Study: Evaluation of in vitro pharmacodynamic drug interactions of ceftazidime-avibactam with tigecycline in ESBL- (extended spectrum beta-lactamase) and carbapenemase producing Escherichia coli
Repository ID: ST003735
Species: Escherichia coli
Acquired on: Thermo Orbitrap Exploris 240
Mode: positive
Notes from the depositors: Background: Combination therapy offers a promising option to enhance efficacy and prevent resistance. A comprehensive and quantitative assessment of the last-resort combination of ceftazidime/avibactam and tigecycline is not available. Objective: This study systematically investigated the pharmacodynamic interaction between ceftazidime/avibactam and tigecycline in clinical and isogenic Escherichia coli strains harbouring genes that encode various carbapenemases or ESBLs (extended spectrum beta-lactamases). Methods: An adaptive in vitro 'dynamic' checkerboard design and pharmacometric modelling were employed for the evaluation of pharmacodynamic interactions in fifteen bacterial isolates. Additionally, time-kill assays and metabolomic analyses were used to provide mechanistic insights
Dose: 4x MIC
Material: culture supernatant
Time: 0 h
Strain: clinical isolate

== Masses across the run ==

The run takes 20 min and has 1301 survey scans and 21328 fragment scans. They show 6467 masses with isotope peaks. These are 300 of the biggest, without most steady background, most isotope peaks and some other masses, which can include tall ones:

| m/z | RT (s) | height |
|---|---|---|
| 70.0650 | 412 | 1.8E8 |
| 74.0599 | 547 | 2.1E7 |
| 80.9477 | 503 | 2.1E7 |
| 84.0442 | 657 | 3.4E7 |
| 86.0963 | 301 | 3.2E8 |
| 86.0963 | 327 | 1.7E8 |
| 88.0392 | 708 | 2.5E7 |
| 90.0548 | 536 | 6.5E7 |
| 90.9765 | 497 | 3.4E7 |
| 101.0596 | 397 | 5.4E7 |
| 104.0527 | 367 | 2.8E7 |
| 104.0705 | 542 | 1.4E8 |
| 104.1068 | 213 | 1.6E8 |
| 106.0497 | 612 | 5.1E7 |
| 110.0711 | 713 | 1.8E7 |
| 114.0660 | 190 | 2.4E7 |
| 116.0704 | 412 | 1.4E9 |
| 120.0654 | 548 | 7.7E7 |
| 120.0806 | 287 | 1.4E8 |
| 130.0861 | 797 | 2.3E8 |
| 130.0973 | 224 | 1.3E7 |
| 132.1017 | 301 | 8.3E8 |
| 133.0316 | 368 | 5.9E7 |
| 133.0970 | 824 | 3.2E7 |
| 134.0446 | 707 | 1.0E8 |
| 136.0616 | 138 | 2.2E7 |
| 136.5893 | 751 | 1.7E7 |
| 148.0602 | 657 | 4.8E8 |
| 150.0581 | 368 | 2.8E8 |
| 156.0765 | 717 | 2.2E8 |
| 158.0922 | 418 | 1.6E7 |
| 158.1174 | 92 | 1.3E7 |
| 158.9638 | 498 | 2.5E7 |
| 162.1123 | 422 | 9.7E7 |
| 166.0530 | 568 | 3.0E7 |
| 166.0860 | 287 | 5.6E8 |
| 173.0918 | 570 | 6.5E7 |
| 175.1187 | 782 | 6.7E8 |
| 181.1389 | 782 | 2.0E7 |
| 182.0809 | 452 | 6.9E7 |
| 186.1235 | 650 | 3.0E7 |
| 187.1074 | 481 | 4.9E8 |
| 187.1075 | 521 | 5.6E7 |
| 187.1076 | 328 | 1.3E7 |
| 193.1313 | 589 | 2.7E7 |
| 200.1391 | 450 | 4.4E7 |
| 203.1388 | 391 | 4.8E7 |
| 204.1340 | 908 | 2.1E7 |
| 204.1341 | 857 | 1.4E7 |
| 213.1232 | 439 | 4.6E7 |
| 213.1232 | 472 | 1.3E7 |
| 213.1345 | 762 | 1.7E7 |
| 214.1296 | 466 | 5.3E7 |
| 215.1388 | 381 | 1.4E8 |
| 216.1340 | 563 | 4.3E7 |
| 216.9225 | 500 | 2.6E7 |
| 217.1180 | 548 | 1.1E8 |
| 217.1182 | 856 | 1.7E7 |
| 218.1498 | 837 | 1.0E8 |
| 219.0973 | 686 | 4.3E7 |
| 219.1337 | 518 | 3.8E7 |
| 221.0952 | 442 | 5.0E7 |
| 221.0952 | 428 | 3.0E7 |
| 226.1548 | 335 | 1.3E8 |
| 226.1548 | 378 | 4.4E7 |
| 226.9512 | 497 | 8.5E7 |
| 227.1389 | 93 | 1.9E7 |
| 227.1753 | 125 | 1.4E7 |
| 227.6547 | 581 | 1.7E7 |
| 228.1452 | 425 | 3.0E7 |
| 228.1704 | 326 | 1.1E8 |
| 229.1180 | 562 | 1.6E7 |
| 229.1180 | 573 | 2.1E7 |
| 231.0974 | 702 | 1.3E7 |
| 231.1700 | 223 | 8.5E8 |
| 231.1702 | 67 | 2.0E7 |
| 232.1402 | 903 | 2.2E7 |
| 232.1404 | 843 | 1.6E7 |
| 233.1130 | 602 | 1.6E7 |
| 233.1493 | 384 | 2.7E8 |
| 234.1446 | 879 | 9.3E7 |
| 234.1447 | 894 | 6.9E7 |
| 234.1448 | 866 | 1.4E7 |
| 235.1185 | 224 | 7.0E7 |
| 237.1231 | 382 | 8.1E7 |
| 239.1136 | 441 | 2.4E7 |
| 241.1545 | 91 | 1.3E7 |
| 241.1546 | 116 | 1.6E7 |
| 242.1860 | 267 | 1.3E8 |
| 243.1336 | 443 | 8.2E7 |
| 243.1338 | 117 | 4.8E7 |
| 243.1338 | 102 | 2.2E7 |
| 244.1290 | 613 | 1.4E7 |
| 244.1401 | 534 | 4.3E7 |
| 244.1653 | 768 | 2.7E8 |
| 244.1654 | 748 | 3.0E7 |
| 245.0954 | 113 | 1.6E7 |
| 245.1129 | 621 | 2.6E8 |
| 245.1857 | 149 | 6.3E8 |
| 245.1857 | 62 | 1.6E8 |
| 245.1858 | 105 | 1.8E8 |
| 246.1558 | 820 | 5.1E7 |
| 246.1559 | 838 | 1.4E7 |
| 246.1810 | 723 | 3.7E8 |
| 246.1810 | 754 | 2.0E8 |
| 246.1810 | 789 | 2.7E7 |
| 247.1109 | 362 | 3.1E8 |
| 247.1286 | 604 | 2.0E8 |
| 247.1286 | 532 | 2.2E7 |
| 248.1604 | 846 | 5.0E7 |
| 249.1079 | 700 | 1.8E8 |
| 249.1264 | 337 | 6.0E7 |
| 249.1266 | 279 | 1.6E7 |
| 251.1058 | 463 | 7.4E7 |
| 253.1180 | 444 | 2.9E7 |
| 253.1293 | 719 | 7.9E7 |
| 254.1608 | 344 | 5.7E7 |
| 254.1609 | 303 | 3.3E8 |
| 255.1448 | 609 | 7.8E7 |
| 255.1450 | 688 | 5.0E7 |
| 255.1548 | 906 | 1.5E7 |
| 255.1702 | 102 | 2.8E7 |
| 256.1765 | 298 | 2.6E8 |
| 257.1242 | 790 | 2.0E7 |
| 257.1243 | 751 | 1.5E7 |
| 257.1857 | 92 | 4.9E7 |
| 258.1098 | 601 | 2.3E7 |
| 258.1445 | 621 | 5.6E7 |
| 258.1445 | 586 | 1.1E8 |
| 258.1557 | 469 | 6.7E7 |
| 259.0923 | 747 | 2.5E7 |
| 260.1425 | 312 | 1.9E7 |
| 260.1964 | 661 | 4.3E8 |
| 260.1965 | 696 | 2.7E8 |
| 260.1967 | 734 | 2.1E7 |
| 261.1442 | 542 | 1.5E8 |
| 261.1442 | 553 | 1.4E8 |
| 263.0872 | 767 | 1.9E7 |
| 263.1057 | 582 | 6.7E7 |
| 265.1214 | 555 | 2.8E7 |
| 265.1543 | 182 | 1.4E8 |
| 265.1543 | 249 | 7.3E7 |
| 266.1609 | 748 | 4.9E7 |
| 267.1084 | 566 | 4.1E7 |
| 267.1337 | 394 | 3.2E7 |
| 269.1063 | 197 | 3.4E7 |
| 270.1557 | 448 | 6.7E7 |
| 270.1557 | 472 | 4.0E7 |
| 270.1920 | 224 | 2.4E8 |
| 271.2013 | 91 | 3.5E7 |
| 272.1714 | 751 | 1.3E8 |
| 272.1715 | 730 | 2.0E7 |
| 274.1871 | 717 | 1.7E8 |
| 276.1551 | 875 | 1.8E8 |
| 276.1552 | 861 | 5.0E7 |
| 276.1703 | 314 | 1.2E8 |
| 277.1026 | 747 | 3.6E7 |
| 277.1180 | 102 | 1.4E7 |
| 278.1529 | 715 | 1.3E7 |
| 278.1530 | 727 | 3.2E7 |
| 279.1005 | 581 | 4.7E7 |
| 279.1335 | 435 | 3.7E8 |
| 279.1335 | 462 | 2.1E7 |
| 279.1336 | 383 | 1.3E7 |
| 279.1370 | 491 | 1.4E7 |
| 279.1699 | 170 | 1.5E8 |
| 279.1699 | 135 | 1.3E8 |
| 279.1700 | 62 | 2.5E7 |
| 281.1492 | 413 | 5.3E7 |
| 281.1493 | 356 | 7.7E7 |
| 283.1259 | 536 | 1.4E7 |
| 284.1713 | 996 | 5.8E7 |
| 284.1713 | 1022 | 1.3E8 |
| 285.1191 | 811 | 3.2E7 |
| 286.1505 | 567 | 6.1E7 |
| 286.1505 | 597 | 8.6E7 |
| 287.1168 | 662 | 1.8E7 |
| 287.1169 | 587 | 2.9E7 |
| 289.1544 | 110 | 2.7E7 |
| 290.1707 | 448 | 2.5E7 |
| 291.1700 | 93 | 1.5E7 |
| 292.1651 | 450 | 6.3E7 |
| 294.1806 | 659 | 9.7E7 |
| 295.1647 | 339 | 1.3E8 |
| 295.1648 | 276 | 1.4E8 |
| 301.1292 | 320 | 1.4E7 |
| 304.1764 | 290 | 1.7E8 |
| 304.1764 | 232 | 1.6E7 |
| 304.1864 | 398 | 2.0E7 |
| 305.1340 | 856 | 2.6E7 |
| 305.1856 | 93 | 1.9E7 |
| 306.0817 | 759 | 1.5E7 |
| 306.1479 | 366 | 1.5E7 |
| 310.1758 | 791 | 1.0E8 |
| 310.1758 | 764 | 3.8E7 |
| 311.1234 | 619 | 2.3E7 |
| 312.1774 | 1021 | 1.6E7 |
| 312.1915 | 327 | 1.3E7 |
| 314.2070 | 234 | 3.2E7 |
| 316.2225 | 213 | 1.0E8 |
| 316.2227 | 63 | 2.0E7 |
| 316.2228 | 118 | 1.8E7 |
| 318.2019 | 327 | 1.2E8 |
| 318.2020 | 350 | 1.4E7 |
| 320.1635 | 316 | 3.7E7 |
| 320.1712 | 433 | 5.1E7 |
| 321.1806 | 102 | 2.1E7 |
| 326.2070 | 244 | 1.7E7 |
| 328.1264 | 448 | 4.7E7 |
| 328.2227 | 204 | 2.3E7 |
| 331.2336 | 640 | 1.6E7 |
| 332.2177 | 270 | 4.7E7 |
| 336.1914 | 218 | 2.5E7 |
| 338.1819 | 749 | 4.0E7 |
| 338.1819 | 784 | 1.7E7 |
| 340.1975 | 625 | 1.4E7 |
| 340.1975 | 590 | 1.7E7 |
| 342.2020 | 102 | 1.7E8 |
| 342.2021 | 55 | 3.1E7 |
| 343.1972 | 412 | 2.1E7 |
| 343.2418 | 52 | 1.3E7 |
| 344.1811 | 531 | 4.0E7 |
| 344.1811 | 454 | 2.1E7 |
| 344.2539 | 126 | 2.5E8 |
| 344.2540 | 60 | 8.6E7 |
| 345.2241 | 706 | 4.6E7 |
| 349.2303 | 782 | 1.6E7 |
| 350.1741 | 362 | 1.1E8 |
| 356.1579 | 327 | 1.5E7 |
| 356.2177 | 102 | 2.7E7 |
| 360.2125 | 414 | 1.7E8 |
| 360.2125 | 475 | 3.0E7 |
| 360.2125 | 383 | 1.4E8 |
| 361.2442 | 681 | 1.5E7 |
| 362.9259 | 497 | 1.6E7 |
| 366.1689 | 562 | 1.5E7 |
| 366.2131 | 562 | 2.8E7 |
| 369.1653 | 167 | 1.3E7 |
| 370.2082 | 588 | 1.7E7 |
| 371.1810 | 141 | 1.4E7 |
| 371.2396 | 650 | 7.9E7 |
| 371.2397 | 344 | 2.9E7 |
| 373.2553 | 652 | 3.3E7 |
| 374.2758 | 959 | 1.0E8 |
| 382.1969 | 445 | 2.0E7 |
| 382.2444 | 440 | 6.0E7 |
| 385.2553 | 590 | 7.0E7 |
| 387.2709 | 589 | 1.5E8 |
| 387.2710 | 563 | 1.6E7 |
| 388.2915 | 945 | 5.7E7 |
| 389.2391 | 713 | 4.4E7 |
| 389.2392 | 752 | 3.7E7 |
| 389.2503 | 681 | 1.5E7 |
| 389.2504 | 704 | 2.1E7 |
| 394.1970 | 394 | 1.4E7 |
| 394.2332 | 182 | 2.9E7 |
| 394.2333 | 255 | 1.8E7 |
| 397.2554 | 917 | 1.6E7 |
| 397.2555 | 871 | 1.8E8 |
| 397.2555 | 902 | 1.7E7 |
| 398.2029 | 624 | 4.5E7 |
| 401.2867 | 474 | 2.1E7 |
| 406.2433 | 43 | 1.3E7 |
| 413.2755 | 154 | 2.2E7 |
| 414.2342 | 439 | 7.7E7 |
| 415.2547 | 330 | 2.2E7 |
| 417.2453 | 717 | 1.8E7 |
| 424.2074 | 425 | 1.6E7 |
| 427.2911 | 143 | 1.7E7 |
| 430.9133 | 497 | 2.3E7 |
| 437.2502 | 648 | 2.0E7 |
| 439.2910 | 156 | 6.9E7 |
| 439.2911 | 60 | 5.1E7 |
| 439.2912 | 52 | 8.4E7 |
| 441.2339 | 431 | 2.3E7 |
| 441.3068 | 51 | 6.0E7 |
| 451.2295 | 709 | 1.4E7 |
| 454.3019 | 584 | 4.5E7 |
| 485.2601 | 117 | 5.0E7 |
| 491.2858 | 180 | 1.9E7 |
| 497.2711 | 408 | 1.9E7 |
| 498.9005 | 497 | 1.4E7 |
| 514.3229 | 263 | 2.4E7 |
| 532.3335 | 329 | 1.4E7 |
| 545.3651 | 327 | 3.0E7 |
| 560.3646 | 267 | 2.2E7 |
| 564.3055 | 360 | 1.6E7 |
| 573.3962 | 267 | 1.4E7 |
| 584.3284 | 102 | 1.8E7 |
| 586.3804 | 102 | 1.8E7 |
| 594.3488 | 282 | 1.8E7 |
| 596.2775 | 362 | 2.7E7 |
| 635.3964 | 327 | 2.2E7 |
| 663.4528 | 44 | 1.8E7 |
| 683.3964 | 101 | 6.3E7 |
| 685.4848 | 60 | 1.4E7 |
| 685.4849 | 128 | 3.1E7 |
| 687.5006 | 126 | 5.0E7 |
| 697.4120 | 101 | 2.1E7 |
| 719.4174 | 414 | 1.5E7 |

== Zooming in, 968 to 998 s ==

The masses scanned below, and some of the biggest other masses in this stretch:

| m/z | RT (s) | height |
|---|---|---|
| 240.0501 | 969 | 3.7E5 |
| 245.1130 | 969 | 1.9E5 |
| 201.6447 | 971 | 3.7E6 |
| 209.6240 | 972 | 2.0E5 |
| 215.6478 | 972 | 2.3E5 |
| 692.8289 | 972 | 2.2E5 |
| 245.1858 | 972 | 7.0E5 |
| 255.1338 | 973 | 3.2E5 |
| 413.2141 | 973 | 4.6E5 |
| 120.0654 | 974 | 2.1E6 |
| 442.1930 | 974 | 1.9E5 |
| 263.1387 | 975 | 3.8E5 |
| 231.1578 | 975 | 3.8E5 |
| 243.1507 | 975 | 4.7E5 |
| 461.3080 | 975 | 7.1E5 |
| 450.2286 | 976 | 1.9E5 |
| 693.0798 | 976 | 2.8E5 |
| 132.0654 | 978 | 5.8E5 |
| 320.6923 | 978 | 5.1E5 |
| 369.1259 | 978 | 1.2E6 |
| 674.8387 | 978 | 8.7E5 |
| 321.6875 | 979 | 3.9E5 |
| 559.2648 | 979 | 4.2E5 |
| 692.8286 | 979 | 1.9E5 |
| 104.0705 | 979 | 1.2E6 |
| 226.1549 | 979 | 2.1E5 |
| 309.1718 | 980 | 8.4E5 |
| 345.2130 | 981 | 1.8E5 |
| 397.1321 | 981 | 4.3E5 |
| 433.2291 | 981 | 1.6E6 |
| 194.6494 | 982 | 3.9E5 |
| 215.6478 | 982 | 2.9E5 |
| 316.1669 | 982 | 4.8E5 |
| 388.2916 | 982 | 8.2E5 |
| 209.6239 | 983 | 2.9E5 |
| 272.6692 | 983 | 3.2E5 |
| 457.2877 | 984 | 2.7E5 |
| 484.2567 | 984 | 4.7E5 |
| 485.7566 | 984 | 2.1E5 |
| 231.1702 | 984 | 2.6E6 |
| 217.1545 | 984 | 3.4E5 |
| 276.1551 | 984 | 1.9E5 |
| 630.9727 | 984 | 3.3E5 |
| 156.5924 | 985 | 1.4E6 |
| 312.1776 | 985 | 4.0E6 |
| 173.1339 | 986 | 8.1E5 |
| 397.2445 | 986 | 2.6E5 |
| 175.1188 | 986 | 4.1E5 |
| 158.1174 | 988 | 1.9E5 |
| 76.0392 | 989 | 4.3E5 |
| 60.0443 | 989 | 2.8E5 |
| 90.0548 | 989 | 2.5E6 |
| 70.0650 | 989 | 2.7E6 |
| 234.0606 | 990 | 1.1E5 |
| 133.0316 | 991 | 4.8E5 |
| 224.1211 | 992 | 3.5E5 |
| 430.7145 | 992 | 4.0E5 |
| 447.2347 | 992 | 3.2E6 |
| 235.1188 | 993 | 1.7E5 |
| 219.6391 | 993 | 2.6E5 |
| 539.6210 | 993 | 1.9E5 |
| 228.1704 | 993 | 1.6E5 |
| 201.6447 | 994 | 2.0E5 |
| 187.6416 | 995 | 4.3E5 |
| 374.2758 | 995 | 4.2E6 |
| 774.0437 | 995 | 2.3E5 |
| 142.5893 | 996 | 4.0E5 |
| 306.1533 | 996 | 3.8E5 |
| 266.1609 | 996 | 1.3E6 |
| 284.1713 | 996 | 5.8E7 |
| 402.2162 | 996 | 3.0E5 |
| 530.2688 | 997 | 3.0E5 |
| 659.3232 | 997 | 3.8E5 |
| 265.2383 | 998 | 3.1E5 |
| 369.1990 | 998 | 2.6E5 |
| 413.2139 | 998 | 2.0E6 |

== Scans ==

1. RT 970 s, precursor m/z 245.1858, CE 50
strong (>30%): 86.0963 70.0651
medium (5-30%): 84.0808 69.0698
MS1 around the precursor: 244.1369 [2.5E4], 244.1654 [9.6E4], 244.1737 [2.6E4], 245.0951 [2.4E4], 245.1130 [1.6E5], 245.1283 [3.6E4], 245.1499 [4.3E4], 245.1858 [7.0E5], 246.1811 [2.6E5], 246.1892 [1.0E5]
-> [M+H]+ of C12H24N2O3; a weak lead is H-Leu-Ile-OH, CCC(C)C(NC(=O)C(N)CC(C)C)C(=O)O or something close to it. (p = 0.57).
Peak assignments:
- 69.0698 C5H9+ (C7H16N2O3 lost)
- 70.0651 C4H8N+ (C8H17NO3 lost)
- 84.0808 C5H10N+ (C7H15NO3 lost)
- 86.0963 C5H12N+ (C7H13NO3 lost)

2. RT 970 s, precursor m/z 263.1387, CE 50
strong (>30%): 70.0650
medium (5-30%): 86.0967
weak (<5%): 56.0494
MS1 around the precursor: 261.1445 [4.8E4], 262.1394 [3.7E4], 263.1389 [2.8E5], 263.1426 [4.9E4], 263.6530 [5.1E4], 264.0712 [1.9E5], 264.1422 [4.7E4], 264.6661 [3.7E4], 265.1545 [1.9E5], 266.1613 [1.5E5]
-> Best ion formula, uncertain: C14H19N2O3+. (p = 0.80).
Peak assignments:
- 56.0494 C3H6N+
- 70.0650 C4H8N+ (C10H11NO3 lost)
- 86.0967 C5H12N+ (C9H7NO3 lost)

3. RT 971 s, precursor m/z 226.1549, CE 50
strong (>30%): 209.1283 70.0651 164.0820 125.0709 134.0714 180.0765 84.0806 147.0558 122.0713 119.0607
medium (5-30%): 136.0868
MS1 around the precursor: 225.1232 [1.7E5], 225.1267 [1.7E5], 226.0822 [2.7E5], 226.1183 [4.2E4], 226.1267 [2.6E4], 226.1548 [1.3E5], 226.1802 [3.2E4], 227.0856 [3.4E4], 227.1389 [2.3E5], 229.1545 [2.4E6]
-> Best ion formula, uncertain: C11H20N3O2+. This scan alone may not settle the call. (p = 0.80) The spectrum may be mixed.
Peak assignments:
- 70.0651 C4H8N+ (C7H12N2O2 lost)
- 84.0806 C5H10N+ (C6H10N2O2 lost)
- 119.0607 C7H7N2+
- 122.0713 C6H8N3+ (C5H12O2 lost)
- 125.0709 C6H9N2O+ (C5H11NO lost)
- 136.0868 C7H10N3+ (C4H10O2 lost)
- 164.0820 C8H10N3O+
- 209.1283 C11H17N2O2+ (NH3 lost)

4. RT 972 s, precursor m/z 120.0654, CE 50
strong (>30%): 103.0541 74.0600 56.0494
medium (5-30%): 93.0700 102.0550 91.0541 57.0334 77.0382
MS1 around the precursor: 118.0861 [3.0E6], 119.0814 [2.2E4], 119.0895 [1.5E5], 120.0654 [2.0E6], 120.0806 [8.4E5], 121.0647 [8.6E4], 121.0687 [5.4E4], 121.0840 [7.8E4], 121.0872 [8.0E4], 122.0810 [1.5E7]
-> The ion is C4H10NO3+. (p = 1.00). Class: Carboxylic acids and derivatives.
Peak assignments:
- 56.0494 C3H6N+ (CH2O2 + H2O lost)
- 57.0334 C3H5O+ (CH5NO2 lost)
- 74.0600 C3H8NO+ (CH2O2 lost)
- 102.0550 C4H8NO2+ (H2O lost)

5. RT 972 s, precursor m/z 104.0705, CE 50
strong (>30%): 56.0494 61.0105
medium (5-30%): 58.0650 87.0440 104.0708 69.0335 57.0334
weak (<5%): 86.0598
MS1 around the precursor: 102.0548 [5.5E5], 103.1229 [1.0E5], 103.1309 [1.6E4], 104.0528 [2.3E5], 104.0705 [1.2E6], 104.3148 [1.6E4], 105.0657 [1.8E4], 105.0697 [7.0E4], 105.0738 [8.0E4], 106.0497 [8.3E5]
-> Ion C4H10NO2+, likely [M+H]+ of C4H9NO2; structure open. (p = 0.86).
Peak assignments:
- 56.0494 C3H6N+ (CH4O2 lost)
- 57.0334 C3H5O+ (CH5NO lost)
- 58.0650 C3H8N+ (CH2O2 lost)
- 69.0335 C4H5O+ (H2O + NH3 lost)
- 86.0598 C4H8NO+ (H2O lost)
- 87.0440 C4H7O2+ (NH3 lost)
- 104.0708 C4H10NO2+ (precursor)
Ranked candidates for C4H9NO2 [M+H]+:
- (3-aminooxetan-3-yl)methanol, NC1(CO)COC1 (0.11)
- not listed (0.89)

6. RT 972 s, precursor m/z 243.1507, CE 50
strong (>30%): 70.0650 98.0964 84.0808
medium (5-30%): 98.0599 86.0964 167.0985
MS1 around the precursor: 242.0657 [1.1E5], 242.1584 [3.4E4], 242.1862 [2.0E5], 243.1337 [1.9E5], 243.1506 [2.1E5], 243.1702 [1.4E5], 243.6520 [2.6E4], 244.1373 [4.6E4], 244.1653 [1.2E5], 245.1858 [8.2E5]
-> Small ions: 98.0964 C6H12N+, 98.0599 C5H8NO+, 86.0964 C5H12N+, 84.0808 C5H10N+, 70.0650 C4H8N+. Often a marker: 84.0808 (lysine or pipecolate immonium), 70.0650 (proline immonium); isomers are possible. The spectrum may be mixed.

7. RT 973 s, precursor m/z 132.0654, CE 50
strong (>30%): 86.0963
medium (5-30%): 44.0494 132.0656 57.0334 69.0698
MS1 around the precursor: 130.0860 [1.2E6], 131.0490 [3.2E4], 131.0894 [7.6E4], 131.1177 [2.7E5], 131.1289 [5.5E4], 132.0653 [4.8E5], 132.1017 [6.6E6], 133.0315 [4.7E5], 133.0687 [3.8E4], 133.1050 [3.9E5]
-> The ion is C5H10NO3+. Some main peaks are unassigned, so the spectrum may be mixed. The spectrum may be mixed.

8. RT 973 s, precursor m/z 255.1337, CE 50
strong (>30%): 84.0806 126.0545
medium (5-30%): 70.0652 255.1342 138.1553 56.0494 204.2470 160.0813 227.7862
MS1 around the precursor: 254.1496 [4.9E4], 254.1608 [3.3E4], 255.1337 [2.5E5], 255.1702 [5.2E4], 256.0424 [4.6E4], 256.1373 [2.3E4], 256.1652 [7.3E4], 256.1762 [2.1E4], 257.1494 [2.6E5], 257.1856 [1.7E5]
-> The ion is C12H19N2O4+. (p = 1.00). Class: Carboxylic acids and derivatives.
Peak assignments:
- 56.0494 C3H6N+ (C9H13NO4 lost)
- 70.0652 C4H8N+ (C8H11NO4 lost)
- 84.0806 C5H10N+ (C7H9NO4 lost)
- 126.0545 C6H8NO2+ (C6H11NO2 lost)
- 255.1342 C12H19N2O4+ (precursor)
Ranked candidates:
- NC(CCCC[n+]1cc(O)cc(CO)c1)C(=O)O as [M]+ (0.12)
- Pyridosine, Cc1cc(=O)c(O)cn1CCCCC(N)C(=O)O as [M+H]+ (0.10)
- Cc1c(O)c(=O)ccn1CCCCC(N)C(=O)O as [M+H]+ (0.04)
- not listed (0.74)

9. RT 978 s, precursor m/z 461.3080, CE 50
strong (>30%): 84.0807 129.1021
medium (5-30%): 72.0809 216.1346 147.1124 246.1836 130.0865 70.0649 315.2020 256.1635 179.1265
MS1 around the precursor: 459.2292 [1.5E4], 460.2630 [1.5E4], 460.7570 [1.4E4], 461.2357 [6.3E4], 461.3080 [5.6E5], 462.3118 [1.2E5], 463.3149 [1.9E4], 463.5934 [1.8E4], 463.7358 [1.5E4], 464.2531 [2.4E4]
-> Ion C20H41N6O6+, likely [M+H]+ of C20H40N6O6; structure open. (p = 0.99). Class: Polypeptides.
Peak assignments:
- 70.0649 C4H8N+
- 72.0809 C4H10N+
- 84.0807 C5H10N+
- 129.1021 C6H13N2O+
- 130.0865 C6H12NO2+
- 147.1124 C6H15N2O2+
- 216.1346 C9H18N3O3+
- 246.1836 C14H22N4+•
- 315.2020 C14H27N4O4+ (C6H14N2O2 lost)
Ranked candidates for C20H40N6O6 [M+H]+:
- CC(C)C(NC(=O)C(CCCCN)NC(=O)C(N)CO)C(=O)NC(CCCCN)C(=O)O (in silico) (0.19)
- not listed (0.81)

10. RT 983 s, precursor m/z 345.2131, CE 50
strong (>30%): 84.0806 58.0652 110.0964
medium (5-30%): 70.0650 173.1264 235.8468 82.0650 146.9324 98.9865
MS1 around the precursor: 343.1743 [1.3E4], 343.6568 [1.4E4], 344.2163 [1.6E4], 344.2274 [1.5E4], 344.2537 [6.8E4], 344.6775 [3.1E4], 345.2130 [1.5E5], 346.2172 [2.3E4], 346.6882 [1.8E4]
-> Small ions: 110.0964 C7H12N+, 84.0806 C5H10N+, 82.0650 C5H8N+, 70.0650 C4H8N+, 58.0652 C3H8N+. Often a marker: 84.0806 (lysine or pipecolate immonium), 70.0650 (proline immonium); isomers are possible. Tentative formulas, best first: C15H29N4O5+, score 0.33.

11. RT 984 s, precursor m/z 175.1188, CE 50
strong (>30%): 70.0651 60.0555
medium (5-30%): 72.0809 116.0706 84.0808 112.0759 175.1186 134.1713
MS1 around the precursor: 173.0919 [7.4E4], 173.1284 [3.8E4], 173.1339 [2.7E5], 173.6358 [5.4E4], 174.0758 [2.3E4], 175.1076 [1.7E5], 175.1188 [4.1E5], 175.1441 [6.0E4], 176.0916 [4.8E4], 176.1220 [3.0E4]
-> The ion is C6H15N4O2+. (p = 1.00). Class: Carboxylic acids and derivatives.
Peak assignments:
- 70.0651 C4H8N+ (C2H7N3O2 lost)
- 72.0809 C4H10N+ (C2H5N3O2 lost)
- 84.0808 C5H10N+ (CH5N3O2 lost)
- 116.0706 C5H10NO2+ (CH5N3 lost)
- 175.1186 C6H15N4O2+ (precursor)

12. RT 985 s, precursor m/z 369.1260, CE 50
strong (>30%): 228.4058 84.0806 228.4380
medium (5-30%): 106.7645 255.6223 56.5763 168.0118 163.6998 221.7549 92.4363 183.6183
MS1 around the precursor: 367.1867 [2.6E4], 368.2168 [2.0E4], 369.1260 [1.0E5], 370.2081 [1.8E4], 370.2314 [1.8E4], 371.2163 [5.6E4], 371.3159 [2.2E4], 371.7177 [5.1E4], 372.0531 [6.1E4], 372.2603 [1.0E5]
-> Best ion formula, uncertain: C12H25N4O5S2+. This scan alone may not settle the call. Some main peaks are unassigned, so the spectrum may be mixed.

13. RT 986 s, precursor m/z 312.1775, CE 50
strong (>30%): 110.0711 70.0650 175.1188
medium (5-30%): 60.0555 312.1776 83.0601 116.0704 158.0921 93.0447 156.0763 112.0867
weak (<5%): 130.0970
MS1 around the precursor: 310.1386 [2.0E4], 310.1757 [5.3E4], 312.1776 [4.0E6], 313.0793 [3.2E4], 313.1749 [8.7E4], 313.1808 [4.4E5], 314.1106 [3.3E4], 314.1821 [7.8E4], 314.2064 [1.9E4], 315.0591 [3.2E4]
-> [M+H]+ of C12H21N7O3; a weak lead is arginylhistidine, N=C(N)NCCCC(N)C(=O)NC(Cc1cnc[nH]1)C(=O)O or something close to it. (p = 0.51). Class: Carboxylic acids and derivatives.
Peak assignments:
- 70.0650 C4H8N+
- 83.0601 C4H7N2+
- 93.0447 C5H5N2+
- 110.0711 C5H8N3+
- 112.0867 C5H10N3+
- 116.0704 C5H10NO2+ (C7H12N6O lost)
- 130.0970 C5H12N3O+ (C7H10N4O2 lost)
- 156.0763 C6H10N3O2+ (C6H12N4O lost)
- 158.0921 C6H12N3O2+ (C6H10N4O lost)
- 175.1188 C6H15N4O2+ (C6H7N3O lost)
- 312.1776 C12H22N7O3+ (precursor)
Ranked candidates for C12H21N7O3 [M+H]+:
- arginylhistidine, N=C(N)NCCCC(N)C(=O)NC(Cc1cnc[nH]1)C(=O)O (0.32)
- histidylarginine, NC(N)=NCCCC(NC(=O)C(N)Cc1cnc[nH]1)C(=O)O (0.05)
- not listed (0.63)

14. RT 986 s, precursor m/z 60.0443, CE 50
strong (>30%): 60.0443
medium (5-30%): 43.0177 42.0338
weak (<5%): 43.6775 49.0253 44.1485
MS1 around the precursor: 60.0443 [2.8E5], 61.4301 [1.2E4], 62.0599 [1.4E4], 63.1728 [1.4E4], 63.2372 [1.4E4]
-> Ion C2H6NO+, likely [M+H]+ of C2H5NO; structure open. (p = 0.76).
Peak assignments:
- 42.0338 C2H4N+ (H2O lost)
- 43.0177 C2H3O+ (NH3 lost)
- 60.0443 C2H6NO+ (precursor)
Ranked candidates for C2H5NO [M+H]+:
- N-Methylformamide, CNC=O (0.32)
- Aminoacetaldehyde, NCC=O (0.03)
- not listed (0.65)

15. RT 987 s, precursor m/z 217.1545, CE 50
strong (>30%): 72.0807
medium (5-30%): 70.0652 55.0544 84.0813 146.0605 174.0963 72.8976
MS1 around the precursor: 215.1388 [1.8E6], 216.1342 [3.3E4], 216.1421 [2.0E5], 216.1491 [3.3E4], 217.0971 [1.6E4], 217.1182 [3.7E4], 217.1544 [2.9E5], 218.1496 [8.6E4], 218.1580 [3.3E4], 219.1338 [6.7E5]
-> Ion C10H21N2O3+, likely [M+H]+ of C10H20N2O3; structure open. (p = 0.86).
Peak assignments:
- 55.0544 C4H7+ (C6H14N2O3 lost)
- 70.0652 C4H8N+ (C6H13NO3 lost)
- 72.0807 C4H10N+ (C6H11NO3 lost)
- 84.0813 C5H10N+ (C5H11NO3 lost)
Ranked candidates for C10H20N2O3 [M+H]+:
- Valylvaline, CC(C)C(N)C(=O)NC(C(=O)O)C(C)C (0.13)
- not listed (0.87)

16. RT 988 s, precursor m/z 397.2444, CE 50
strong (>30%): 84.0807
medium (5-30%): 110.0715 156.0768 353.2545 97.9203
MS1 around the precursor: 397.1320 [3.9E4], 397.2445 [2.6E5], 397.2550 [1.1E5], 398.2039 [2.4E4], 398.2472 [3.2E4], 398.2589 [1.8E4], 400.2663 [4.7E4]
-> Mass differences fit CO2 to 353.2545. Tentative formulas, best first: C19H33N4O5+, score 0.74. Top candidate: [M+H]+ of C19H32N4O5. Under C19H33N4O5+: peaks explained: 353.2545 C18H33N4O3+, 156.0768 C6H10N3O2+, 110.0715 C5H8N3+, 84.0807 C5H10N+.

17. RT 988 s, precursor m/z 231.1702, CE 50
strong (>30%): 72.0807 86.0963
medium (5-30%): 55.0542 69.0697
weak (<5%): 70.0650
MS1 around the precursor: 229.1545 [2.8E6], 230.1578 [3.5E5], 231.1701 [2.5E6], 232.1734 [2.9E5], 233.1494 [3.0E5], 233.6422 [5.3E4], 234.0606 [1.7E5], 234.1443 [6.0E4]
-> [M+H]+ of C11H22N2O3; a weak lead is ValylIsoleucine, CCC(C)C(NC(=O)C(N)C(C)C)C(=O)O or something close to it. (p = 0.55).
Peak assignments:
- 55.0542 C4H7+ (C7H16N2O3 lost)
- 69.0697 C5H9+ (C6H14N2O3 lost)
- 70.0650 C4H8N+ (C7H15NO3 lost)
- 72.0807 C4H10N+ (C7H13NO3 lost)
- 86.0963 C5H12N+ (C6H11NO3 lost)

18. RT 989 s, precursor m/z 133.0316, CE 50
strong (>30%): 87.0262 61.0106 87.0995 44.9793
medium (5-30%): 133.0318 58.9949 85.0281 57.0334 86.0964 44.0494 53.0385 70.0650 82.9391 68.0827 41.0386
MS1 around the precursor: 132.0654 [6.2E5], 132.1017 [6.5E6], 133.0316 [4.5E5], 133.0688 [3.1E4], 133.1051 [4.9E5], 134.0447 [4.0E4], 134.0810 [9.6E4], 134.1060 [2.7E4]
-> Mass differences fit CH2O2 to 87.0262. Small ions: 85.0281 C4H5O2+, 57.0334 C3H5O+, 53.0385 C4H5+, 41.0386 C3H5+. The spectrum may be mixed.

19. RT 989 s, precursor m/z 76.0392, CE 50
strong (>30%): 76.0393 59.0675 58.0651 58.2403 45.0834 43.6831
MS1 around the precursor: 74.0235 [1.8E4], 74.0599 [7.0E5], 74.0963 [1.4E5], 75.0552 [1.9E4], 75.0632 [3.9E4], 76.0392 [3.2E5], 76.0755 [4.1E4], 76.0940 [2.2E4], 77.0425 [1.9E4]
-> Best ion formula, uncertain: C2H6NO2+. Some main peaks are unassigned, so the spectrum may be mixed.

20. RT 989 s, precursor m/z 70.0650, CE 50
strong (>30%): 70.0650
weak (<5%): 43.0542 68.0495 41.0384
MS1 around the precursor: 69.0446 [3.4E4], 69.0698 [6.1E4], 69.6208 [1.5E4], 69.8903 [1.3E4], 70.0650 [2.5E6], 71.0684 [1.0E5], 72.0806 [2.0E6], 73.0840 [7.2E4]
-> The ion is C4H8N+. (p = 0.99).
Peak assignments:
- 41.0384 C3H5+ (CH3N lost)
- 43.0542 C3H7+ (HCN lost)
- 70.0650 C4H8N+ (precursor)

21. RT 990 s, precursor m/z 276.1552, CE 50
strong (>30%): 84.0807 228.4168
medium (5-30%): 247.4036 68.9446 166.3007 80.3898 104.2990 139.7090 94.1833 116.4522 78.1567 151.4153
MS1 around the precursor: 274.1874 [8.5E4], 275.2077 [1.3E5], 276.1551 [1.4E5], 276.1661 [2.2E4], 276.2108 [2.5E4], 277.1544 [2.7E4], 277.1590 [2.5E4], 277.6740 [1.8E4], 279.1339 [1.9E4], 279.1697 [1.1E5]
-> Ion C11H22N3O5+, likely [M+H]+ of C11H21N3O5; structure open. This scan alone may not settle the call. (p = 0.77).
Peak assignments:
- 84.0807 C5H10N+ (C6H12N2O5 lost)
Ranked candidates for C11H21N3O5 [M+H]+:
- lysylglutamic acid, NCCCCC(N)C(=O)NC(CCC(=O)O)C(=O)O (0.34)
- gamma-Glutamyllysine, NCCCCC(NC(=O)CCC(N)C(=O)O)C(=O)O (0.08)
- NC(CCCCNC(=O)CCC(N)C(=O)O)C(=O)O (0.04)
- not listed (0.54)

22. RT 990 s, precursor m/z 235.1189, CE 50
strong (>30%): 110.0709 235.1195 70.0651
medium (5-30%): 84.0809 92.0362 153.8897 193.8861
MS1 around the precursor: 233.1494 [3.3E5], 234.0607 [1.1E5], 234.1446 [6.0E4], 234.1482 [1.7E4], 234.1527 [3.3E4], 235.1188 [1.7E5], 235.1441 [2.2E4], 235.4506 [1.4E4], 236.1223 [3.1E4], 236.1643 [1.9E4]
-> Tentatively Cyclo(his-pro), O=C1C(Cc2cnc[nH]2)N=C(O)C2CCCN12 (C11H14N4O2, [M+H]+). (p = 0.69).
Peak assignments:
- 70.0651 C4H8N+ (C7H7N3O2 lost)
- 84.0809 C5H10N+ (C6H5N3O2 lost)
- 92.0362 C5H4N2+•
- 110.0709 C5H8N3+ (C6H7NO2 lost)
- 235.1195 C11H15N4O2+ (precursor)
Ranked candidates for C11H14N4O2 [M+H]+:
- Cyclo(his-pro), O=C1C(Cc2cnc[nH]2)N=C(O)C2CCCN12 (0.69)
- not listed (0.31)

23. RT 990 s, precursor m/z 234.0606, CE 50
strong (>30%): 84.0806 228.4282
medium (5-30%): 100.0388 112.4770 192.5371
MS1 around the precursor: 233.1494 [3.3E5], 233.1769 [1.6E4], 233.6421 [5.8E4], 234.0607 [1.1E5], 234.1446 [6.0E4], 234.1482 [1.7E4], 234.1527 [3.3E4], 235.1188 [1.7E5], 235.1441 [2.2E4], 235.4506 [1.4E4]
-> Best ion formula, uncertain: C8H12NO7+. This scan alone may not settle the call. (p = 0.81) The spectrum may be mixed.
Peak assignments:
- 84.0806 C5H10N+ (C3H2O7 lost)
- 100.0388 C4H6NO2+ (C4H6O5 lost)

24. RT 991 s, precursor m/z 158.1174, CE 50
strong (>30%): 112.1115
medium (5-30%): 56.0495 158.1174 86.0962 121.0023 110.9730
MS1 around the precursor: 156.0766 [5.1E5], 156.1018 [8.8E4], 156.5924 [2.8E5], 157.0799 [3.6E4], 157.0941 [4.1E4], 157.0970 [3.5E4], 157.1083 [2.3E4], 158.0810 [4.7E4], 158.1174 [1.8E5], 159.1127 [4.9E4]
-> Ion C8H16NO2+, likely [M+H]+ of C8H15NO2; structure open. (p = 0.86). Class: Carboxylic acids and derivatives.
Peak assignments:
- 56.0495 C3H6N+ (C5H10O2 lost)
- 86.0962 C5H12N+ (C3H4O2 lost)
- 112.1115 C7H14N+ (CH2O2 lost)
- 158.1174 C8H16NO2+ (precursor)

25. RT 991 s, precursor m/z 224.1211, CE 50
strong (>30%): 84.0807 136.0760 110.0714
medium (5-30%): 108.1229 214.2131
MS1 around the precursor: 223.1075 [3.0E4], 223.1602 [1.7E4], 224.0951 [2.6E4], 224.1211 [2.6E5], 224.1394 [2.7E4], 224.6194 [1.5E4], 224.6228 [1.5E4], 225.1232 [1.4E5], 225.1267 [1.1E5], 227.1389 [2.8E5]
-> Small ions: 110.0714 C5H8N3+, 84.0807 C5H10N+. Often a marker: 110.0714 (histidine immonium), 84.0807 (lysine or pipecolate immonium); isomers are possible.

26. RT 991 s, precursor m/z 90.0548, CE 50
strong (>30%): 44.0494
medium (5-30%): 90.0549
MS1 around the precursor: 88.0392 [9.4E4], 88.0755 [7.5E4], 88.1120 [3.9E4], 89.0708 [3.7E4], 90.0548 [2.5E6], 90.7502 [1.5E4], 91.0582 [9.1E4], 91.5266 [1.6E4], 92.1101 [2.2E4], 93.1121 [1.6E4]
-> Tentatively Alanine, CC(N)C(=O)O (C3H7NO2, [M+H]+). (p = 0.51). Class: Carboxylic acids and derivatives.
Peak assignments:
- 44.0494 C2H6N+ (CH2O2 lost)
- 90.0549 C3H8NO2+ (precursor)
Ranked candidates for C3H7NO2 [M+H]+:
- Alanine, CC(N)C(=O)O (0.51)
- Sarcosine, CNCC(=O)O (0.13)
- not listed (0.36)

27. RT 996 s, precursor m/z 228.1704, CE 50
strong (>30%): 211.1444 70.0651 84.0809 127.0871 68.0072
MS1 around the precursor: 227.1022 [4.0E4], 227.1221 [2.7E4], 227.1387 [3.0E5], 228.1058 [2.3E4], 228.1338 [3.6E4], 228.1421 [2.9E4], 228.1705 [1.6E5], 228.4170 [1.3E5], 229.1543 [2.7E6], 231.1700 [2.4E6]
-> The ion is C11H22N3O2+. (p = 0.97).
Peak assignments:
- 70.0651 C4H8N+ (C7H14N2O2 lost)
- 84.0809 C5H10N+ (C6H12N2O2 lost)
- 127.0871 C6H11N2O+ (C5H11NO lost)
- 211.1444 C11H19N2O2+ (NH3 lost)

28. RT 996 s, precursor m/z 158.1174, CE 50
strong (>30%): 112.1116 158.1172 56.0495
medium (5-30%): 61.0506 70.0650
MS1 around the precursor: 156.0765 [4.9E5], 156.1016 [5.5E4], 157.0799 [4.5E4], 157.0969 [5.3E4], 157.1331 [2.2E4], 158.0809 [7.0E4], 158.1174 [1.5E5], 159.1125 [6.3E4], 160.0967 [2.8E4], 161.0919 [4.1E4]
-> Ion C8H16NO2+, likely [M+H]+ of C8H15NO2; structure open. (p = 0.92). Class: Carboxylic acids and derivatives.
Peak assignments:
- 56.0495 C3H6N+ (C5H10O2 lost)
- 70.0650 C4H8N+ (C4H8O2 lost)
- 112.1116 C7H14N+ (CH2O2 lost)
- 158.1172 C8H16NO2+ (precursor)
Ranked candidates for C8H15NO2 [M+H]+:
- 4,4-dimethylpiperidine-2-carboxylic acid, CC1(C)CCNC(C(=O)O)C1 (0.10)
- 5,5-dimethylpiperidinium-2-carboxylate, CC1(C)CCC(C(=O)O)NC1 (0.04)
- not listed (0.86)

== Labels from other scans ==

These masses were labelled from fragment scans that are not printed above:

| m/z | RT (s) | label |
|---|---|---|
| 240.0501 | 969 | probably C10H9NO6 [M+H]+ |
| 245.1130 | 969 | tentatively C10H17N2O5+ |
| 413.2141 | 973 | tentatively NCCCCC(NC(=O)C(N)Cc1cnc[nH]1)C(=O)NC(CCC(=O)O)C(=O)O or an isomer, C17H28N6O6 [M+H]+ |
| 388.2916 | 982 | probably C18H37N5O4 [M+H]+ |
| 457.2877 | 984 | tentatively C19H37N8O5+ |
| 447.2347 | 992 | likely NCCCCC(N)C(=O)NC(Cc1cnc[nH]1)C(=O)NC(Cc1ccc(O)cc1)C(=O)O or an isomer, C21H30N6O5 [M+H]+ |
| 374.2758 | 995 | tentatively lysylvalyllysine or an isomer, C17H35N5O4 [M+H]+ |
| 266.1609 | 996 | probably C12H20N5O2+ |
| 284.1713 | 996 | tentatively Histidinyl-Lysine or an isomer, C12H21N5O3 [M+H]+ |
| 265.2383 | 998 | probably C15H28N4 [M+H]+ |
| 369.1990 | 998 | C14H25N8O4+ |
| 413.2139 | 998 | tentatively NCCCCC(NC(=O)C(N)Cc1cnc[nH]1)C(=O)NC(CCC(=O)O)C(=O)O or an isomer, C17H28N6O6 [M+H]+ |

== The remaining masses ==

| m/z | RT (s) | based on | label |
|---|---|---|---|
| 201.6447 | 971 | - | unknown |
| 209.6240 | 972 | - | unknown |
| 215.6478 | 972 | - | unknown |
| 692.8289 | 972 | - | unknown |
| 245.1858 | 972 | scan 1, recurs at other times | tentatively H-Leu-Ile-OH or an isomer, C12H24N2O3 [M+H]+ (perhaps background, or a peak's tail) |
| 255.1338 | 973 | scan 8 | C12H19N2O4+ |
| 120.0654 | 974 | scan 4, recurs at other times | C4H10NO3+ (perhaps background, or a peak's tail) |
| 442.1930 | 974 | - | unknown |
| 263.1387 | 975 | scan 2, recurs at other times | tentatively C14H19N2O3+ (perhaps background, or a peak's tail) |
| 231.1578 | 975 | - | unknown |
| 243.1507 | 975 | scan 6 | unknown |
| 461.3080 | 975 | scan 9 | probably C20H40N6O6 [M+H]+ |
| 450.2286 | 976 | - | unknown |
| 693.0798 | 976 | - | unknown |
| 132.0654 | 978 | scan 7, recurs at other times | probably C5H10NO3+ (the spectrum may be mixed) (perhaps background, or a peak's tail) |
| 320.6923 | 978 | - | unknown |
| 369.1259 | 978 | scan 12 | tentatively C12H25N4O5S2+ (the spectrum may be mixed) |
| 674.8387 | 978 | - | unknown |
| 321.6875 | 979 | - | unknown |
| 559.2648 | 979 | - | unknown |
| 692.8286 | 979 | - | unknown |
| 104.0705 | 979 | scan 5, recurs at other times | probably C4H9NO2 [M+H]+ (perhaps background, or a peak's tail) |
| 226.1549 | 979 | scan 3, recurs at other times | tentatively C11H20N3O2+ (the spectrum may be mixed) (perhaps background, or a peak's tail) |
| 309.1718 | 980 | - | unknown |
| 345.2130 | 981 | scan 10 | unknown |
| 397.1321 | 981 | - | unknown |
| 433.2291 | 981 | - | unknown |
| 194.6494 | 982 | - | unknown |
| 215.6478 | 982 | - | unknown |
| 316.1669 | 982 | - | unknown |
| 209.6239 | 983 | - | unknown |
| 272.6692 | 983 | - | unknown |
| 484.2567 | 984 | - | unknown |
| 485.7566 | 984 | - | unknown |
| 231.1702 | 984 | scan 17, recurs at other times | tentatively ValylIsoleucine or an isomer, C11H22N2O3 [M+H]+ (perhaps background, or a peak's tail) |
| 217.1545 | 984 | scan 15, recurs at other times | probably C10H20N2O3 [M+H]+ (perhaps background, or a peak's tail) |
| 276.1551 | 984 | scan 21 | probably C11H21N3O5 [M+H]+ |
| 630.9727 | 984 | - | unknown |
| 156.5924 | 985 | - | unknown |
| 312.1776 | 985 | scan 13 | tentatively arginylhistidine or an isomer, C12H21N7O3 [M+H]+ |
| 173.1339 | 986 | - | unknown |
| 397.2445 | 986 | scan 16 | unknown |
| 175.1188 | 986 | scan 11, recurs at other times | C6H15N4O2+ (perhaps background, or a peak's tail) |
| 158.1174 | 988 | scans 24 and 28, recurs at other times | probably C8H15NO2 [M+H]+ (perhaps background, or a peak's tail) |
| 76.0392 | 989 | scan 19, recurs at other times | tentatively C2H6NO2+ (the spectrum may be mixed) (perhaps background, or a peak's tail) |
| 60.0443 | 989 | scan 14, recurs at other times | probably C2H5NO [M+H]+ (perhaps background, or a peak's tail) |
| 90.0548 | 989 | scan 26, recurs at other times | tentatively Alanine, C3H7NO2 [M+H]+ (perhaps background, or a peak's tail) |
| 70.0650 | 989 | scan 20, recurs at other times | C4H8N+ (perhaps background, or a peak's tail) |
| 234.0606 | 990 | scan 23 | tentatively C8H12NO7+ (the spectrum may be mixed) |
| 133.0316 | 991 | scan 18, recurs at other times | unknown (perhaps background, or a peak's tail) |
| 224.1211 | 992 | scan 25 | unknown |
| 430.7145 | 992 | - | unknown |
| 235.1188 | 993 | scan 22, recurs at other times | tentatively Cyclo(his-pro), C11H14N4O2 [M+H]+ (perhaps background, or a peak's tail) |
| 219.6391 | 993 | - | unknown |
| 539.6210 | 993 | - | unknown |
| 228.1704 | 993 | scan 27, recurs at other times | C11H22N3O2+ (perhaps background, or a peak's tail) |
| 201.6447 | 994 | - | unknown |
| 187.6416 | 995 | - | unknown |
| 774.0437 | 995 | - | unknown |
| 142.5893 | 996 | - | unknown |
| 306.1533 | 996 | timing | probably [M+Na]+ of the molecule that gives 284.1713 (tentatively Histidinyl-Lysine or an isomer) |
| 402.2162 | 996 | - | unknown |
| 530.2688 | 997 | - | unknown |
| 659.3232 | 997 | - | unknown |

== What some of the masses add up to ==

- At 996 s, 2 masses probably come from one molecule, tentatively Histidinyl-Lysine or an isomer (C12H21N5O3): 284.1713 [M+H]+ and 306.1533 [M+Na]+.